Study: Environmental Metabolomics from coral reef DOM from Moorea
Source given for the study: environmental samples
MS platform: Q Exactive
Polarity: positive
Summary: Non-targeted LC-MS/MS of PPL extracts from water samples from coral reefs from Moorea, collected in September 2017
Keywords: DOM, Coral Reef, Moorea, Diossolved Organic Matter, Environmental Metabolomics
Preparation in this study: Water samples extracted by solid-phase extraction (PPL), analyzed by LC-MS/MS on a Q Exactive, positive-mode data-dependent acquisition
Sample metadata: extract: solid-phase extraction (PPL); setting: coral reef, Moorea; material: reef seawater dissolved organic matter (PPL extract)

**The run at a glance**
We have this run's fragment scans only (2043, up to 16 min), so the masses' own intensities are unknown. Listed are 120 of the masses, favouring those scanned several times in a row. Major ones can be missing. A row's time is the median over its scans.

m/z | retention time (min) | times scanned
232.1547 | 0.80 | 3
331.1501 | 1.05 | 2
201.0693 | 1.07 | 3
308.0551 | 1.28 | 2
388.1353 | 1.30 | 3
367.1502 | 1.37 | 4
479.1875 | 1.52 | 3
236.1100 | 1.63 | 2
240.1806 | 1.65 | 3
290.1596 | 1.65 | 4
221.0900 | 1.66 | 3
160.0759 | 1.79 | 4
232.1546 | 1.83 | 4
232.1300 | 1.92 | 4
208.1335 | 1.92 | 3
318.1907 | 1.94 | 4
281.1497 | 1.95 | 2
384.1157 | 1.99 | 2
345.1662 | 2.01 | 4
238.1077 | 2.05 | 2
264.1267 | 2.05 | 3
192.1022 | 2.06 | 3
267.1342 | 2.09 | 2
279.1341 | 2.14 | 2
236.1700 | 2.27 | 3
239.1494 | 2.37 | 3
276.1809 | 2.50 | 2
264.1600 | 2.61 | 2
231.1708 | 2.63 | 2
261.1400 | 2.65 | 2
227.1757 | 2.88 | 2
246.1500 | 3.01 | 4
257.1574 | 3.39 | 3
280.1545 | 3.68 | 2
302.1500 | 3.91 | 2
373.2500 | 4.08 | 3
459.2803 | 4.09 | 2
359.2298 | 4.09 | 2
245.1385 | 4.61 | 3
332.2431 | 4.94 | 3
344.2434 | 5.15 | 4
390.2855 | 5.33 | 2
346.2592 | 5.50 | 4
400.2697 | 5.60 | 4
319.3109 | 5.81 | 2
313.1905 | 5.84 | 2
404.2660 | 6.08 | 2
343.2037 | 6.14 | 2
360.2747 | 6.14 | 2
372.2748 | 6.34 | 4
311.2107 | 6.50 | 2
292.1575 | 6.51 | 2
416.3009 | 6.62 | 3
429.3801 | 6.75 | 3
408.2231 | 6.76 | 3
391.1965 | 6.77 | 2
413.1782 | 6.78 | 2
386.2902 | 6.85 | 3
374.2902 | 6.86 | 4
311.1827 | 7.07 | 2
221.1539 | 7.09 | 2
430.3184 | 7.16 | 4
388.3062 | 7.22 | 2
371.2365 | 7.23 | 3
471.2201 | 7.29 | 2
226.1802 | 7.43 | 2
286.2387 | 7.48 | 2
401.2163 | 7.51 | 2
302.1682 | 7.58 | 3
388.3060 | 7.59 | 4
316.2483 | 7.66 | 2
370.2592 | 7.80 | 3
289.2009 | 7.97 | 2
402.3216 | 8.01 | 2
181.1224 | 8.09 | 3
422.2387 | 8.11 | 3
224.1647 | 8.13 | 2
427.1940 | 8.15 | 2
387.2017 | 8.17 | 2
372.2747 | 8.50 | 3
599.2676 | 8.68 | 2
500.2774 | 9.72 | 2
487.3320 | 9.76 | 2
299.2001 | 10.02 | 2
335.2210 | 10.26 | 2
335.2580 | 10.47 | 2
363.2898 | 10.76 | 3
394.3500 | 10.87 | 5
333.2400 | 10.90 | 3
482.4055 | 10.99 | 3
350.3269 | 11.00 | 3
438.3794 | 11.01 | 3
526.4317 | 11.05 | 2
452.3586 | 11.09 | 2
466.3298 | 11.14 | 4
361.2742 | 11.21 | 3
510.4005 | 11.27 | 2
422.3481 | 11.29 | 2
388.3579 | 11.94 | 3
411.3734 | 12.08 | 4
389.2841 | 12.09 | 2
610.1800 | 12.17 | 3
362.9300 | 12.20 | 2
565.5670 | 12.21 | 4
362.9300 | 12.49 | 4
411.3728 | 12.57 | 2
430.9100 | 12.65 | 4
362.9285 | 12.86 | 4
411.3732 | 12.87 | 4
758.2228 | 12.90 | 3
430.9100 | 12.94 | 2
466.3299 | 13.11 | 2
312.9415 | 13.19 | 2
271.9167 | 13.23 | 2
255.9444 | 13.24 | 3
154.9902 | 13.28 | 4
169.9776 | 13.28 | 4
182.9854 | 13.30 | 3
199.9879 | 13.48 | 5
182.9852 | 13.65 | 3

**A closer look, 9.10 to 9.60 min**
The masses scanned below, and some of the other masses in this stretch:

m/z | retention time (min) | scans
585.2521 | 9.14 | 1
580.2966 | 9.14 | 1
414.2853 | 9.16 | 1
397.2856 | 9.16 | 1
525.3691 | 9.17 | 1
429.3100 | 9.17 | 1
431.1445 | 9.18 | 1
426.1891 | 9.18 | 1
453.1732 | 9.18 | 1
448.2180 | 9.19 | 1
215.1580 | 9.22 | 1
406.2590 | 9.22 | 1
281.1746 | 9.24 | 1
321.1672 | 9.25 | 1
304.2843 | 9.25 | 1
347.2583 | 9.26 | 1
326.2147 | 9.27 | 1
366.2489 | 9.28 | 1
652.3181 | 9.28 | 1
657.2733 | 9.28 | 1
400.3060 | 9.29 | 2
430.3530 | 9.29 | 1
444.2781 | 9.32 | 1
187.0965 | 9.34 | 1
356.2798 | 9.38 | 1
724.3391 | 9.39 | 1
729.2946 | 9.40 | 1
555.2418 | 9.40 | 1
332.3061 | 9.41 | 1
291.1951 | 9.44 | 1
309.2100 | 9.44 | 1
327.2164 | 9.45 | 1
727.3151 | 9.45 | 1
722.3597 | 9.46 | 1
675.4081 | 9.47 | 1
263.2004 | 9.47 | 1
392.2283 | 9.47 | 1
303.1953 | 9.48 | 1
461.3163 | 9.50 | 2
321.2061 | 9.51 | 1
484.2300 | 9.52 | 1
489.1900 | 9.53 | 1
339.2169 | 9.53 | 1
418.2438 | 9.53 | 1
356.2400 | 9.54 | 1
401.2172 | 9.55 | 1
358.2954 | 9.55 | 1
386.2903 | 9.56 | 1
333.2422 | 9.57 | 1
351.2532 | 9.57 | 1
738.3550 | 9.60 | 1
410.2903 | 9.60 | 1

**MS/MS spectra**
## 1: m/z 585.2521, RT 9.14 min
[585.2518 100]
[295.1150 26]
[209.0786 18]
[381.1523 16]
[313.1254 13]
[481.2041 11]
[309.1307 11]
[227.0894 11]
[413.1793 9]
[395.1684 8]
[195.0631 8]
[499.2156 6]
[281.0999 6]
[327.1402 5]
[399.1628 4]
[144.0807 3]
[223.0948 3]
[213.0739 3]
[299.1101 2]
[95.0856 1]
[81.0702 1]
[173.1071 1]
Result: Likely formula C26H42O13 ([M+Na]+, ion C26H42NaO13+). Confidence 0.99.
Assigned peaks: 195.0631 = C8H12NaO4+; 209.0786 = C9H14NaO4+; 213.0739 = C8H14NaO5+; 223.0948 = C10H16NaO4+; 227.0894 = C9H16NaO5+; 281.0999 = C12H18NaO6+; 295.1150 = C13H20NaO6+; 299.1101 = C12H20NaO7+; 309.1307 = C14H22NaO6+; 313.1254 = C13H22NaO7+; 327.1402 = C14H24NaO7+; 381.1523 = C17H26NaO8+; 395.1684 = C18H28NaO8+; 399.1628 = C17H28NaO9+; 481.2041 = C22H34NaO10+; 585.2518 = precursor

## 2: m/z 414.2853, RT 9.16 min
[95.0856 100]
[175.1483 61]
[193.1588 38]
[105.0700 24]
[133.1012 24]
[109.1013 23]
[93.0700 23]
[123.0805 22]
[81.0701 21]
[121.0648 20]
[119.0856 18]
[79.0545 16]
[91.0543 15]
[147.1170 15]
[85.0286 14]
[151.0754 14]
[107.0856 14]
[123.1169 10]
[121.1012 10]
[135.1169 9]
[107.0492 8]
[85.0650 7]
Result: Ion formula C22H40NO6+; adduct and structure open. Confidence 0.91.
Assigned peaks: 79.0545 = C6H7+; 81.0701 = C6H9+; 85.0286 = C4H5O2+; 85.0650 = C5H9O+; 91.0543 = C7H7+; 93.0700 = C7H9+; 95.0856 = C7H11+; 105.0700 = C8H9+; 107.0492 = C7H7O+; 107.0856 = C8H11+; 109.1013 = C8H13+; 119.0856 = C9H11+; 121.0648 = C8H9O+; 121.1012 = C9H13+; 123.0805 = C8H11O+; 123.1169 = C9H15+; 133.1012 = C10H13+; 135.1169 = C10H15+; 147.1170 = C11H15+; 151.0754 = C9H11O2+; 175.1483 = C13H19+; 193.1588 = C13H21O+

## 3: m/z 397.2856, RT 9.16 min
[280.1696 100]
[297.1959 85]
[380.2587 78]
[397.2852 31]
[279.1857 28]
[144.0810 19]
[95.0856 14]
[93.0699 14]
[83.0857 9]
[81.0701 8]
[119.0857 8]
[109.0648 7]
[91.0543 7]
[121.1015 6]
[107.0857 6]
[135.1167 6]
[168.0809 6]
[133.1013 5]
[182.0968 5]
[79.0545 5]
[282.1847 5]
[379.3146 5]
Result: Ion formula C25H37N2O2+; adduct and structure open. Confidence 0.98.
Assigned peaks: 79.0545 = C6H7+; 81.0701 = C6H9+; 83.0857 = C6H11+; 91.0543 = C7H7+; 93.0699 = C7H9+; 95.0856 = C7H11+; 107.0857 = C8H11+; 109.0648 = C7H9O+; 119.0857 = C9H11+; 121.1015 = C9H13+; 133.1013 = C10H13+; 135.1167 = C10H15+; 144.0810 = C10H10N+; 168.0809 = C12H10N+; 182.0968 = C13H12N+; 279.1857 = C19H23N2+; 280.1696 = C19H22NO+; 282.1847 = C19H24NO+; 297.1959 = C19H25N2O+; 380.2587 = C25H34NO2+ loss of NH3; 397.2852 = precursor

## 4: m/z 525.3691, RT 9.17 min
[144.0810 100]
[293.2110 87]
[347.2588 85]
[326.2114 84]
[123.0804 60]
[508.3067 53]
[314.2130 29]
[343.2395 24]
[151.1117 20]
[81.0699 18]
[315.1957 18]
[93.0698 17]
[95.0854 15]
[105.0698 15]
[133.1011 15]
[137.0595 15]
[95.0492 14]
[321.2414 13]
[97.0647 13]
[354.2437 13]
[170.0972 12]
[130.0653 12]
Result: Best ion formula, uncertain: C32H49N2O4+. Confidence 0.83.
Assigned peaks: 81.0699 = C6H9+; 93.0698 = C7H9+; 95.0492 = C6H7O+; 95.0854 = C7H11+; 97.0647 = C6H9O+; 105.0698 = C8H9+; 123.0804 = C8H11O+; 130.0653 = C9H8N+; 133.1011 = C10H13+; 137.0595 = C8H9O2+; 144.0810 = C10H10N+; 151.1117 = C10H15O+; 170.0972 = C12H12N+; 293.2110 = C18H29O3+; 314.2130 = C20H28NO2+; 315.1957 = C20H27O3+; 321.2414 = C20H33O3+; 326.2114 = C21H28NO2+; 343.2395 = C21H31N2O2+; 347.2588 = C22H35O3+; 354.2437 = C23H32NO2+

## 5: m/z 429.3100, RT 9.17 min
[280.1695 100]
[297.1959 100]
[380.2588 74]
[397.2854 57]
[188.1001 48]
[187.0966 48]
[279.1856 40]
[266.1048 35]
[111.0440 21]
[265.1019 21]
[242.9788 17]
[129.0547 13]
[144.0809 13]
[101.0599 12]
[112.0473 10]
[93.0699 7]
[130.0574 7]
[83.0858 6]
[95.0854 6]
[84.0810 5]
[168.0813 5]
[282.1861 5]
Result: Fragments with one fitting formula: 144.0809 C10H10N+, 129.0547 C6H9O3+, 111.0440 C6H7O2+, 101.0599 C5H9O2+, 95.0854 C7H11+, 93.0699 C7H9+, 84.0810 C5H10N+, 83.0858 C6H11+. No confident formula. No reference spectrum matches.

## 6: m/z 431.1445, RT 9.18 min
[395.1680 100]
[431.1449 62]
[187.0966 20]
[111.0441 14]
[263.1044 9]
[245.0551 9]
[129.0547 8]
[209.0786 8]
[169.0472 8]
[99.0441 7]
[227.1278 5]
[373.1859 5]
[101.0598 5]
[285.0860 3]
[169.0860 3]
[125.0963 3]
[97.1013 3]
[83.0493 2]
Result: Likely formula C18H29ClO8 ([M+Na]+, ion C18H29ClNaO8+). Confidence 0.91.
Assigned peaks: 99.0441 = C5H7O2+; 101.0598 = C5H9O2+; 111.0441 = C6H7O2+; 129.0547 = C6H9O3+; 169.0472 = C6H10NaO4+; 187.0966 = C9H15O4+; 209.0786 = C9H14NaO4+; 227.1278 = C12H19O4+; 245.0551 = C9H15ClNaO4+; 373.1859 = C18H29O8+ loss of ClNa; 395.1680 = C18H28NaO8+ loss of HCl; 431.1449 = precursor

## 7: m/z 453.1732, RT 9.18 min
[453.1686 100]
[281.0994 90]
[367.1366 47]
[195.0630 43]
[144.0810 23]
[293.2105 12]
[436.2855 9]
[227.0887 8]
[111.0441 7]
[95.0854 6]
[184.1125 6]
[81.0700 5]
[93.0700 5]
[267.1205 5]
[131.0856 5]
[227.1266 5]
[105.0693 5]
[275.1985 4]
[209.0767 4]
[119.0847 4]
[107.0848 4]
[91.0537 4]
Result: Fragments with one fitting formula: 144.0810 C10H10N+, 131.0856 C10H11+, 111.0441 C6H7O2+, 105.0693 C8H9+, 95.0854 C7H11+, 93.0700 C7H9+, 81.0700 C6H9+. No confident formula. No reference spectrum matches.

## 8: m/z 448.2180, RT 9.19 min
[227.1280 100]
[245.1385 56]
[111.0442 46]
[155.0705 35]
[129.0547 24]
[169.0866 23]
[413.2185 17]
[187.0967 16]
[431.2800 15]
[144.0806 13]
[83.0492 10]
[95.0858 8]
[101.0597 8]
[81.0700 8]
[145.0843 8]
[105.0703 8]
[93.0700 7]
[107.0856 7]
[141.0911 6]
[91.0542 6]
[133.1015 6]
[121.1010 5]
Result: Likely formula C20H30O10 ([M+NH4]+, ion C20H34NO10+). Another ion of the same compound would help confirm this. Confidence 0.90.
Assigned peaks: 81.0700 = C6H9+; 83.0492 = C5H7O+; 91.0542 = C7H7+; 93.0700 = C7H9+; 95.0858 = C7H11+; 101.0597 = C5H9O2+; 105.0703 = C8H9+; 107.0856 = C8H11+; 111.0442 = C6H7O2+; 121.1010 = C9H13+; 129.0547 = C6H9O3+; 133.1015 = C10H13+; 141.0911 = C8H13O2+; 155.0705 = C8H11O3+; 169.0866 = C9H13O3+; 187.0967 = C9H15O4+; 227.1280 = C12H19O4+; 245.1385 = C12H21O5+

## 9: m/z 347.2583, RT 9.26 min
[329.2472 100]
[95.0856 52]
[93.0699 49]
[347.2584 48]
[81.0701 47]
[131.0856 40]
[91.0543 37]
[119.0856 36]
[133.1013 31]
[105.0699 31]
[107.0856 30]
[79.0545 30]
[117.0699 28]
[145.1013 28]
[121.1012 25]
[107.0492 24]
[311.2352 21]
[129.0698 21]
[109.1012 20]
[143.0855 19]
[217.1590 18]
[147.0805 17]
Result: Ion formula C22H35O3+; adduct and structure open. Confidence 1.00.
Assigned peaks: 79.0545 = C6H7+; 81.0701 = C6H9+; 91.0543 = C7H7+; 93.0699 = C7H9+; 95.0856 = C7H11+; 105.0699 = C8H9+; 107.0492 = C7H7O+; 107.0856 = C8H11+; 109.1012 = C8H13+; 117.0699 = C9H9+; 119.0856 = C9H11+; 121.1012 = C9H13+; 129.0698 = C10H9+; 131.0856 = C10H11+; 133.1013 = C10H13+; 143.0855 = C11H11+; 145.1013 = C11H13+; 147.0805 = C10H11O+; 217.1590 = C15H21O+; 329.2472 = C22H33O2+ loss of H2O; 347.2584 = precursor

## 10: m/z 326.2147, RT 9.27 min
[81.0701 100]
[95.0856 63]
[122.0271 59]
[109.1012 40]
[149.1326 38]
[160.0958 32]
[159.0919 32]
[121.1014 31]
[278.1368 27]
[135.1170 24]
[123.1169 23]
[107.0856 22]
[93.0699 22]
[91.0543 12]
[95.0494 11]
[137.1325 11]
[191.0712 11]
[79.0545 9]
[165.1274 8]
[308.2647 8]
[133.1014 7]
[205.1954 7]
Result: [M+H]+ of C18H31NO2S; best candidate, uncertain: S-farnesylcysteine, CC(C)=CCCC(C)=CCCC(C)=CCSCC(N)C(=O)O. Confidence 0.67.
Assigned peaks: 79.0545 = C6H7+; 81.0701 = C6H9+; 91.0543 = C7H7+; 93.0699 = C7H9+; 95.0494 = C6H7O+; 95.0856 = C7H11+; 107.0856 = C8H11+; 109.1012 = C8H13+; 121.1014 = C9H13+; 122.0271 = C3H8NO2S+; 123.1169 = C9H15+; 133.1014 = C10H13+; 135.1170 = C10H15+; 137.1325 = C10H17+; 149.1326 = C11H17+; 165.1274 = C11H17O+; 205.1954 = C15H25+
Structure candidates for C18H31NO2S [M+H]+, most likely first: S-farnesylcysteine, CC(C)=CCCC(C)=CCCC(C)=CCSCC(N)C(=O)O, p=0.67; CC(C)=CCCC(C)=CCCC(C)=CCNC(CS)C(=O)O, p=0.08; something else, p=0.25

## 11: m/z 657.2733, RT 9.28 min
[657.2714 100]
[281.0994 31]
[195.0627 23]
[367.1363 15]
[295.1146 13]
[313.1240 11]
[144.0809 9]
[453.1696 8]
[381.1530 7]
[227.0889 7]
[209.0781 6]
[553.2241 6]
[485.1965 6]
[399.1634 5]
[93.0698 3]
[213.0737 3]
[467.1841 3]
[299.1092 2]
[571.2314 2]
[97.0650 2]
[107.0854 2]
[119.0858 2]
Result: Likely formula C29H46O15 ([M+Na]+, ion C29H46NaO15+). Confidence 0.96.
Assigned peaks: 93.0698 = C7H9+; 97.0650 = C6H9O+; 107.0854 = C8H11+; 119.0858 = C9H11+; 195.0627 = C8H12NaO4+; 209.0781 = C9H14NaO4+; 213.0737 = C8H14NaO5+; 227.0889 = C9H16NaO5+; 281.0994 = C12H18NaO6+; 295.1146 = C13H20NaO6+; 299.1092 = C12H20NaO7+; 313.1240 = C22H17O2+; 367.1363 = C16H24NaO8+; 553.2241 = C25H38NaO12+; 657.2714 = precursor

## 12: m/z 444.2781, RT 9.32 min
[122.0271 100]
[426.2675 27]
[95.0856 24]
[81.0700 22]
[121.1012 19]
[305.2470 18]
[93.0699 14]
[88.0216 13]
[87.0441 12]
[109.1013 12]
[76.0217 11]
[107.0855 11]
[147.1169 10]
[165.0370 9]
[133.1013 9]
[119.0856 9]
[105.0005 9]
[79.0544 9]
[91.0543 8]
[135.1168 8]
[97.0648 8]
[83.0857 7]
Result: [M+H]+ of C23H41NO5S; probably CCCCCCCCCCCCC#CC(SCC(N)C(=O)O)C(O)CCCC(=O)O or a near isomer. Confidence 0.72.
Assigned peaks: 76.0217 = C2H6NS+; 79.0544 = C6H7+; 81.0700 = C6H9+; 83.0857 = C6H11+; 87.0441 = C4H7O2+; 88.0216 = C3H6NS+; 91.0543 = C7H7+; 93.0699 = C7H9+; 95.0856 = C7H11+; 97.0648 = C6H9O+; 105.0005 = C3H5O2S+; 107.0855 = C8H11+; 109.1013 = C8H13+; 119.0856 = C9H11+; 121.1012 = C9H13+; 122.0271 = C3H8NO2S+; 133.1013 = C10H13+; 135.1168 = C10H15+; 147.1169 = C11H15+; 165.0370 = C9H9OS+; 305.2470 = C20H33O2+; 426.2675 = C23H40NO4S+ loss of H2O

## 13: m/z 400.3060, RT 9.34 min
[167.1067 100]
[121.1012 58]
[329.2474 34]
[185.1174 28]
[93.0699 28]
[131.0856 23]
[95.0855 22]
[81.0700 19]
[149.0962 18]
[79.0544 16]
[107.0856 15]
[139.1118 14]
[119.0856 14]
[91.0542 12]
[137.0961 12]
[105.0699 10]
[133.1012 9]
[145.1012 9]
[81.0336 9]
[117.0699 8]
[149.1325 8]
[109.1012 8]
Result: Tentatively the lipid FA 22:3;O3 (C22H38O5, [M+NH4]+). Confidence 0.51.
Assigned peaks: 79.0544 = C6H7+; 81.0336 = C5H5O+; 81.0700 = C6H9+; 91.0542 = C7H7+; 93.0699 = C7H9+; 95.0855 = C7H11+; 105.0699 = C8H9+; 107.0856 = C8H11+; 109.1012 = C8H13+; 117.0699 = C9H9+; 119.0856 = C9H11+; 121.1012 = C9H13+; 131.0856 = C10H11+; 133.1012 = C10H13+; 137.0961 = C9H13O+; 139.1118 = C9H15O+; 145.1012 = C11H13+; 149.0962 = C10H13O+; 149.1325 = C11H17+; 167.1067 = C10H15O2+; 185.1174 = C10H17O3+; 329.2474 = C22H33O2+

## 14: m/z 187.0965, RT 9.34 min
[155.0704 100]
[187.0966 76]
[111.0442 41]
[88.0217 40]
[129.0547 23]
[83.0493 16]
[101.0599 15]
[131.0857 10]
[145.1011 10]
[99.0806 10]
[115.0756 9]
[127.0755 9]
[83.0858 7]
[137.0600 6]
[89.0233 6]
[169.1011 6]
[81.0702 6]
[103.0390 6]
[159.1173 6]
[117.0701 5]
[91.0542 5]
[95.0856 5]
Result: Ion formula C9H15O4+; adduct and structure open. Confidence 0.99.
Assigned peaks: 81.0702 = C6H9+; 83.0493 = C5H7O+; 83.0858 = C6H11+; 91.0542 = C7H7+; 95.0856 = C7H11+ loss of C2H4O4; 99.0806 = C6H11O+ loss of C3H4O3; 101.0599 = C5H9O2+ loss of C4H6O2; 103.0390 = C4H7O3+ loss of C5H8O; 111.0442 = C6H7O2+ loss of C3H8O2; 115.0756 = C6H11O2+ loss of C3H4O2; 127.0755 = C7H11O2+ loss of C2H4O2; 129.0547 = C6H9O3+ loss of C3H6O; 137.0600 = C8H9O2+; 155.0704 = C8H11O3+ loss of CH4O; 187.0966 = precursor

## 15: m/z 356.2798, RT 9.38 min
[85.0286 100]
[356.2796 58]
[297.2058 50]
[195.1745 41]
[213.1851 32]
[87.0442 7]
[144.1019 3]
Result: acylcarnitine; CAR 13:1; C20H37NO4; [M+H]+. Double-bond position and branching are not determined.
Assigned peaks: 85.0286 = C4H5O2+; 87.0442 = C4H7O2+; 195.1745 = C13H23O+; 213.1851 = C13H25O2+; 297.2058 = C17H29O4+ loss of C3H9N; 356.2796 = precursor

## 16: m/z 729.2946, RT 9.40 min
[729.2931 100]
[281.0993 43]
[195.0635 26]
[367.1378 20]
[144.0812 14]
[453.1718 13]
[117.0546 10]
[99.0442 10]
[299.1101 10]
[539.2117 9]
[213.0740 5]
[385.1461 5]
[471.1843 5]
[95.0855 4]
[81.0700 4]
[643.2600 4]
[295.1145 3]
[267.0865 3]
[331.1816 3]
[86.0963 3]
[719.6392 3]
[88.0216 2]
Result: Likely formula C32H50O17 ([M+Na]+, ion C32H50NaO17+). Confidence 0.97.
Assigned peaks: 81.0700 = C6H9+; 95.0855 = C7H11+; 99.0442 = C5H7O2+; 117.0546 = C5H9O3+; 195.0635 = C8H12NaO4+; 213.0740 = C8H14NaO5+; 267.0865 = C13H15O6+; 281.0993 = C12H18NaO6+; 295.1145 = C13H20NaO6+; 299.1101 = C12H20NaO7+; 385.1461 = C16H26NaO9+; 453.1718 = C20H30NaO10+; 729.2931 = precursor
Structure candidates for C32H50O17 [M+Na]+, most likely first: CC(O)CC(=O)OC(C)CC(=O)OC(C)CC(=O)OC(C)CC(=O)OC(C)CC(=O)OC(C)CC(=O)OC(C)CC(=O)OC(C)CC(=O)O (in silico), p=0.21; something else, p=0.79

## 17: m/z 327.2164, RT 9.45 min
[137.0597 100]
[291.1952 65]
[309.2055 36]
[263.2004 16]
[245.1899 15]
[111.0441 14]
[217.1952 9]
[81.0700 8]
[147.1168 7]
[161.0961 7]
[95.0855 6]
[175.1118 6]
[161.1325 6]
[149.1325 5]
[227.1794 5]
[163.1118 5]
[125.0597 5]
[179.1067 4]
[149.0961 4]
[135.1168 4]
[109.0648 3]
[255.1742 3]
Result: Best ion formula, uncertain: C18H31O5+. Confidence 0.90.
Assigned peaks: 81.0700 = C6H9+; 95.0855 = C7H11+; 111.0441 = C6H7O2+; 125.0597 = C7H9O2+; 137.0597 = C8H9O2+; 147.1168 = C11H15+; 149.0961 = C10H13O+; 149.1325 = C11H17+; 161.0961 = C11H13O+; 161.1325 = C12H17+; 163.1118 = C11H15O+; 175.1118 = C12H15O+; 179.1067 = C11H15O2+; 217.1952 = C16H25+; 227.1794 = C17H23+; 245.1899 = C17H25O+; 263.2004 = C17H27O2+ loss of CH2O2 + H2O; 291.1952 = C18H27O3+ loss of 2 H2O; 309.2055 = C18H29O4+ loss of H2O

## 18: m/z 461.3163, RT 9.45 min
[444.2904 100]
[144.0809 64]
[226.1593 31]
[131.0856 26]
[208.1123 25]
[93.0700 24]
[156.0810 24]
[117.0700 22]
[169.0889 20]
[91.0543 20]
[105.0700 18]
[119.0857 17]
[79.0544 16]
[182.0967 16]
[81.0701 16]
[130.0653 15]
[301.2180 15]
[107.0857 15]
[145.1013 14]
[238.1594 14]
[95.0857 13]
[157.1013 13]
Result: Likely formula C30H40N2O2 ([M+H]+, ion C30H41N2O2+). Confidence 0.83.
Assigned peaks: 79.0544 = C6H7+; 81.0701 = C6H9+; 91.0543 = C7H7+; 93.0700 = C7H9+; 95.0857 = C7H11+; 105.0700 = C8H9+; 107.0857 = C8H11+; 117.0700 = C9H9+; 119.0857 = C9H11+; 130.0653 = C9H8N+; 131.0856 = C10H11+; 144.0809 = C10H10N+; 145.1013 = C11H13+; 156.0810 = C11H10N+; 157.1013 = C12H13+; 169.0889 = C12H11N+•; 182.0967 = C13H12N+; 208.1123 = C15H14N+; 226.1593 = C16H20N+; 238.1594 = C17H20N+; 444.2904 = C30H38NO2+ loss of NH3

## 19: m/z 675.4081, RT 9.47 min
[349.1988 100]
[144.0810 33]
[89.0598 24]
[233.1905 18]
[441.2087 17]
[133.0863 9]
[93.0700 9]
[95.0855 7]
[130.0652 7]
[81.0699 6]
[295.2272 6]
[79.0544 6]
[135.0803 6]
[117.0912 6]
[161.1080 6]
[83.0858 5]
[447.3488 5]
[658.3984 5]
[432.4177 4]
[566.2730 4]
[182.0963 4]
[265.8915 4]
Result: Best ion formula, uncertain: C36H60NaO10+. Another ion of the same compound would help confirm this. Confidence 0.86.
Assigned peaks: 79.0544 = C6H7+; 81.0699 = C6H9+; 83.0858 = C6H11+; 93.0700 = C7H9+; 95.0855 = C7H11+; 117.0912 = C6H13O2+; 135.0803 = C9H11O+; 233.1905 = C16H25O+; 295.2272 = C18H31O3+; 349.1988 = C18H30NaO5+; 441.2087 = C20H34NaO9+; 447.3488 = C28H47O4+

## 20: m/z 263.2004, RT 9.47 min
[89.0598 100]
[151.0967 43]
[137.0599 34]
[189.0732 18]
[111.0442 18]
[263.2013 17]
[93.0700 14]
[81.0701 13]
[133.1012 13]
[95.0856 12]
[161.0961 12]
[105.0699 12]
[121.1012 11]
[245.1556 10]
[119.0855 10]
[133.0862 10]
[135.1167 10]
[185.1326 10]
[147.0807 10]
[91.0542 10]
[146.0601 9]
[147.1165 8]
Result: Ion formula C17H27O2+; adduct and structure open. Confidence 0.99.
Assigned peaks: 81.0701 = C6H9+; 91.0542 = C7H7+; 93.0700 = C7H9+; 95.0856 = C7H11+; 105.0699 = C8H9+; 111.0442 = C6H7O2+; 119.0855 = C9H11+; 121.1012 = C9H13+; 133.1012 = C10H13+; 135.1167 = C10H15+; 137.0599 = C8H9O2+; 147.0807 = C10H11O+; 147.1165 = C11H15+; 161.0961 = C11H13O+; 185.1326 = C14H17+; 263.2013 = precursor

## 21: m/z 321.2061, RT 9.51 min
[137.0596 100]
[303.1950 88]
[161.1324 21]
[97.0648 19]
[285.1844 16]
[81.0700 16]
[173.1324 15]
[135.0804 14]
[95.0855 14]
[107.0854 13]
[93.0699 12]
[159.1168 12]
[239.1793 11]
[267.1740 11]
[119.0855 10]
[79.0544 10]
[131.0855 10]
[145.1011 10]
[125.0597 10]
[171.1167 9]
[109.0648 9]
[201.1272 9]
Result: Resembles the [M+H-2H2O]+ spectrum of FA 18:2;O3 (m/z 293.2111); the precursor differs by +CO. That gives C19H29O4+. The formula is firmer than the structure.
Assigned peaks: 79.0544 = C6H7+; 81.0700 = C6H9+; 93.0699 = C7H9+; 95.0855 = C7H11+; 97.0648 = C6H9O+; 107.0854 = C8H11+; 109.0648 = C7H9O+; 119.0855 = C9H11+; 125.0597 = C7H9O2+; 131.0855 = C10H11+; 135.0804 = C9H11O+; 137.0596 = C8H9O2+; 145.1011 = C11H13+; 159.1168 = C12H15+; 161.1324 = C12H17+; 171.1167 = C13H15+; 173.1324 = C13H17+; 201.1272 = C14H17O+; 239.1793 = C18H23+; 267.1740 = C19H23O+ loss of 3 H2O; 285.1844 = C19H25O2+ loss of 2 H2O; 303.1950 = C19H27O3+ loss of H2O

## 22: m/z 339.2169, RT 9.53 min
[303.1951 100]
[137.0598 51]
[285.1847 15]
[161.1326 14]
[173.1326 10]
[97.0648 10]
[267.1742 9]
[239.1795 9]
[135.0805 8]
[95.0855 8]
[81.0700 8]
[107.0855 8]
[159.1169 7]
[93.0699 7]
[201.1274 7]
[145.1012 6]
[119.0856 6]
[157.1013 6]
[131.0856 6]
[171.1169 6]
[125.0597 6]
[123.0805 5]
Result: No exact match. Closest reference: FA 18:2;O3 ([M+H-H2O]+ 311.2217), shifted by +27.9949 (+CO). Ion formula C19H31O5+. The link is tentative.
Assigned peaks: 81.0700 = C6H9+; 93.0699 = C7H9+; 95.0855 = C7H11+; 97.0648 = C6H9O+; 107.0855 = C8H11+; 119.0856 = C9H11+; 123.0805 = C8H11O+; 125.0597 = C7H9O2+; 131.0856 = C10H11+; 135.0805 = C9H11O+; 137.0598 = C8H9O2+; 145.1012 = C11H13+; 159.1169 = C12H15+; 161.1326 = C12H17+; 171.1169 = C13H15+; 173.1326 = C13H17+; 239.1795 = C18H23+; 267.1742 = C19H23O+; 285.1847 = C19H25O2+ loss of 3 H2O; 303.1951 = C19H27O3+ loss of 2 H2O

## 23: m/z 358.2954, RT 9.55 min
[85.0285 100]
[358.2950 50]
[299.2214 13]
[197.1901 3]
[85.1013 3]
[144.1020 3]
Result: Lipid: CAR 13:0 (C20H39NO4, [M+H]+). Branching and the place of the chain on the backbone are not determined.
Assigned peaks: 85.0285 = C4H5O2+; 299.2214 = C17H31O4+ loss of C3H9N; 358.2950 = precursor

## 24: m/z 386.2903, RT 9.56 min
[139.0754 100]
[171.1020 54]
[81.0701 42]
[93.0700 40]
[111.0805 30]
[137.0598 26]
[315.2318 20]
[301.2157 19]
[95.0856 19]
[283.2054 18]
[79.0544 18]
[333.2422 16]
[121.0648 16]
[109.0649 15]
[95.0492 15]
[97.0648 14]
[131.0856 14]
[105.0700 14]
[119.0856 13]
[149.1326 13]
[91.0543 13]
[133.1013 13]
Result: Likely formula C21H36O5 ([M+NH4]+, ion C21H40NO5+). Confidence 0.95.
Assigned peaks: 79.0544 = C6H7+; 81.0701 = C6H9+; 91.0543 = C7H7+; 93.0700 = C7H9+; 95.0492 = C6H7O+; 95.0856 = C7H11+; 97.0648 = C6H9O+; 105.0700 = C8H9+; 109.0649 = C7H9O+; 111.0805 = C7H11O+; 119.0856 = C9H11+; 121.0648 = C8H9O+; 131.0856 = C10H11+; 133.1013 = C10H13+; 137.0598 = C8H9O2+; 139.0754 = C8H11O2+; 149.1326 = C11H17+; 171.1020 = C9H15O3+; 283.2054 = C20H27O+; 301.2157 = C20H29O2+; 315.2318 = C21H31O2+; 333.2422 = C21H33O3+ loss of 2 H2O + NH3

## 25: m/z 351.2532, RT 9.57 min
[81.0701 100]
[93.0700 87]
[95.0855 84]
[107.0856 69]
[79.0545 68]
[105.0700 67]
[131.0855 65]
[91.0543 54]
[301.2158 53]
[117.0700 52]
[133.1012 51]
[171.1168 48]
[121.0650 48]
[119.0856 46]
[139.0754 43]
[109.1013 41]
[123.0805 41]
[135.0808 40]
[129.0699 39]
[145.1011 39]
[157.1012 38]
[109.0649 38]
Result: Comes out with scan 24, and the two masses fit one molecule, C21H36O5, as [M+NH4]+ there and [M+H-H2O]+ here. So this ion is probably C21H35O4+.
Assigned peaks: 79.0545 = C6H7+; 81.0701 = C6H9+; 91.0543 = C7H7+; 93.0700 = C7H9+; 95.0855 = C7H11+; 105.0700 = C8H9+; 107.0856 = C8H11+; 109.0649 = C7H9O+; 109.1013 = C8H13+; 117.0700 = C9H9+; 119.0856 = C9H11+; 121.0650 = C8H9O+; 123.0805 = C8H11O+; 129.0699 = C10H9+; 131.0855 = C10H11+; 133.1012 = C10H13+; 135.0808 = C9H11O+; 139.0754 = C8H11O2+; 145.1011 = C11H13+; 157.1012 = C12H13+; 171.1168 = C13H15+; 301.2158 = C20H29O2+

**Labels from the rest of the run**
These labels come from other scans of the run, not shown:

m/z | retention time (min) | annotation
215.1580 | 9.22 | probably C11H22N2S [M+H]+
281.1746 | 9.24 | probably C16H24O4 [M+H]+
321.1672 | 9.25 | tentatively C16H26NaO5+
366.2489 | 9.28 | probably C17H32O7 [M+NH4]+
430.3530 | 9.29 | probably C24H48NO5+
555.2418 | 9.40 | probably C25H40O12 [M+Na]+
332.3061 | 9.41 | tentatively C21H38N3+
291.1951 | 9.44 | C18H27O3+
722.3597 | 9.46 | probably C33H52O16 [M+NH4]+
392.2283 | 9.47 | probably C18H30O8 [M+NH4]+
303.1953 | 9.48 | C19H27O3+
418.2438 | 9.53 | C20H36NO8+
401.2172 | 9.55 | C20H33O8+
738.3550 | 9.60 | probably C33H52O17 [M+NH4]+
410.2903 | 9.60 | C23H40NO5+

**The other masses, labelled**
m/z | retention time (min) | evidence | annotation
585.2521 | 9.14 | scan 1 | probably C26H42O13 [M+Na]+
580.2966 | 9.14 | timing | probably [M+NH4]+ of the molecule that gives 585.2521 (C26H42O13)
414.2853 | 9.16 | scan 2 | C22H40NO6+
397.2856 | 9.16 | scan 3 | C25H37N2O2+
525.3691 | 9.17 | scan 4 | tentatively C32H49N2O4+
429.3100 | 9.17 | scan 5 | unlabelled
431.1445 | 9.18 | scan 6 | probably C18H29ClO8 [M+Na]+
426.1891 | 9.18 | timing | probably [M+NH4]+ of the molecule that gives 431.1445 (C18H29ClO8)
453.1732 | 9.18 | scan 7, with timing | probably [M+Na]+ of the molecule that gives 448.2180 (C20H30O10)
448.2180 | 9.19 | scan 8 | probably C20H30O10 [M+NH4]+
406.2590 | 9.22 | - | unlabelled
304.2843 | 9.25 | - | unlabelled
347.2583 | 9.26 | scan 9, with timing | probably [M+H-2H2O]+ of the molecule that gives 400.3060 (tentatively FA 22:3;O3)
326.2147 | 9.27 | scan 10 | tentatively S-farnesylcysteine, C18H31NO2S [M+H]+
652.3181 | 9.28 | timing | probably [M+NH4]+ of the molecule that gives 657.2733 (C29H46O15)
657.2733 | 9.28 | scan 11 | probably C29H46O15 [M+Na]+
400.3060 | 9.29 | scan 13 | tentatively FA 22:3;O3, C22H38O5 [M+NH4]+
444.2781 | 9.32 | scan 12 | likely CCCCCCCCCCCCC#CC(SCC(N)C(=O)O)C(O)CCCC(=O)O or an isomer, C23H41NO5S [M+H]+
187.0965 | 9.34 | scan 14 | C9H15O4+
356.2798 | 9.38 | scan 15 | CAR 13:1, C20H37NO4 [M+H]+
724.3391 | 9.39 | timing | probably [M+NH4]+ of the molecule that gives 729.2946 (C32H50O17)
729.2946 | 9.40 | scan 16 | probably C32H50O17 [M+Na]+
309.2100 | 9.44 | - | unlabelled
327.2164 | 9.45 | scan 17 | tentatively C18H31O5+
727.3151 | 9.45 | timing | probably [M+Na]+ of the molecule that gives 722.3597 (C33H52O16)
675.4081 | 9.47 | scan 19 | tentatively C36H60NaO10+
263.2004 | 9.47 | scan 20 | C17H27O2+
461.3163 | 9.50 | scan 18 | probably C30H40N2O2 [M+H]+
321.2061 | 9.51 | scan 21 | C19H29O4+
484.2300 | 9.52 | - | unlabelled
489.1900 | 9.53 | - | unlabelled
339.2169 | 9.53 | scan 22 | C19H31O5+
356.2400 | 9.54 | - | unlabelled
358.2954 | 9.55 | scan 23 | CAR 13:0, C20H39NO4 [M+H]+
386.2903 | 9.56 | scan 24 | probably C21H36O5 [M+NH4]+
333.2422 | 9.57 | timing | probably [M+H-H2O]+ of the molecule that gives 351.2532 (C21H34O4)
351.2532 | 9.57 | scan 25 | probably C21H34O4 [M+H]+

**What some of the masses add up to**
- At 9.14 min, 2 masses probably come from one molecule, C26H42O13: 585.2521 [M+Na]+ and 580.2966 [M+NH4]+.
- At 9.18 min, 2 masses probably come from one molecule, C18H29ClO8: 431.1445 [M+Na]+ and 426.1891 [M+NH4]+.
- At 9.19 min, 2 masses probably come from one molecule, C20H30O10: 448.2180 [M+NH4]+ and 453.1732 [M+Na]+.
- At 9.28 min, 2 masses probably come from one molecule, C29H46O15: 657.2733 [M+Na]+ and 652.3181 [M+NH4]+.
- At 9.29 min, 2 masses probably come from one molecule, tentatively FA 22:3;O3 (C22H38O5): 400.3060 [M+NH4]+ and 347.2583 [M+H-2H2O]+.
- At 9.40 min, 2 masses probably come from one molecule, C32H50O17: 729.2946 [M+Na]+ and 724.3391 [M+NH4]+.
- At 9.46 min, 2 masses probably come from one molecule, C33H52O16: 722.3597 [M+NH4]+ and 727.3151 [M+Na]+.
- At 9.57 min, 2 masses probably come from one molecule, C21H34O4: 351.2532 [M+H]+ and 333.2422 [M+H-H2O]+.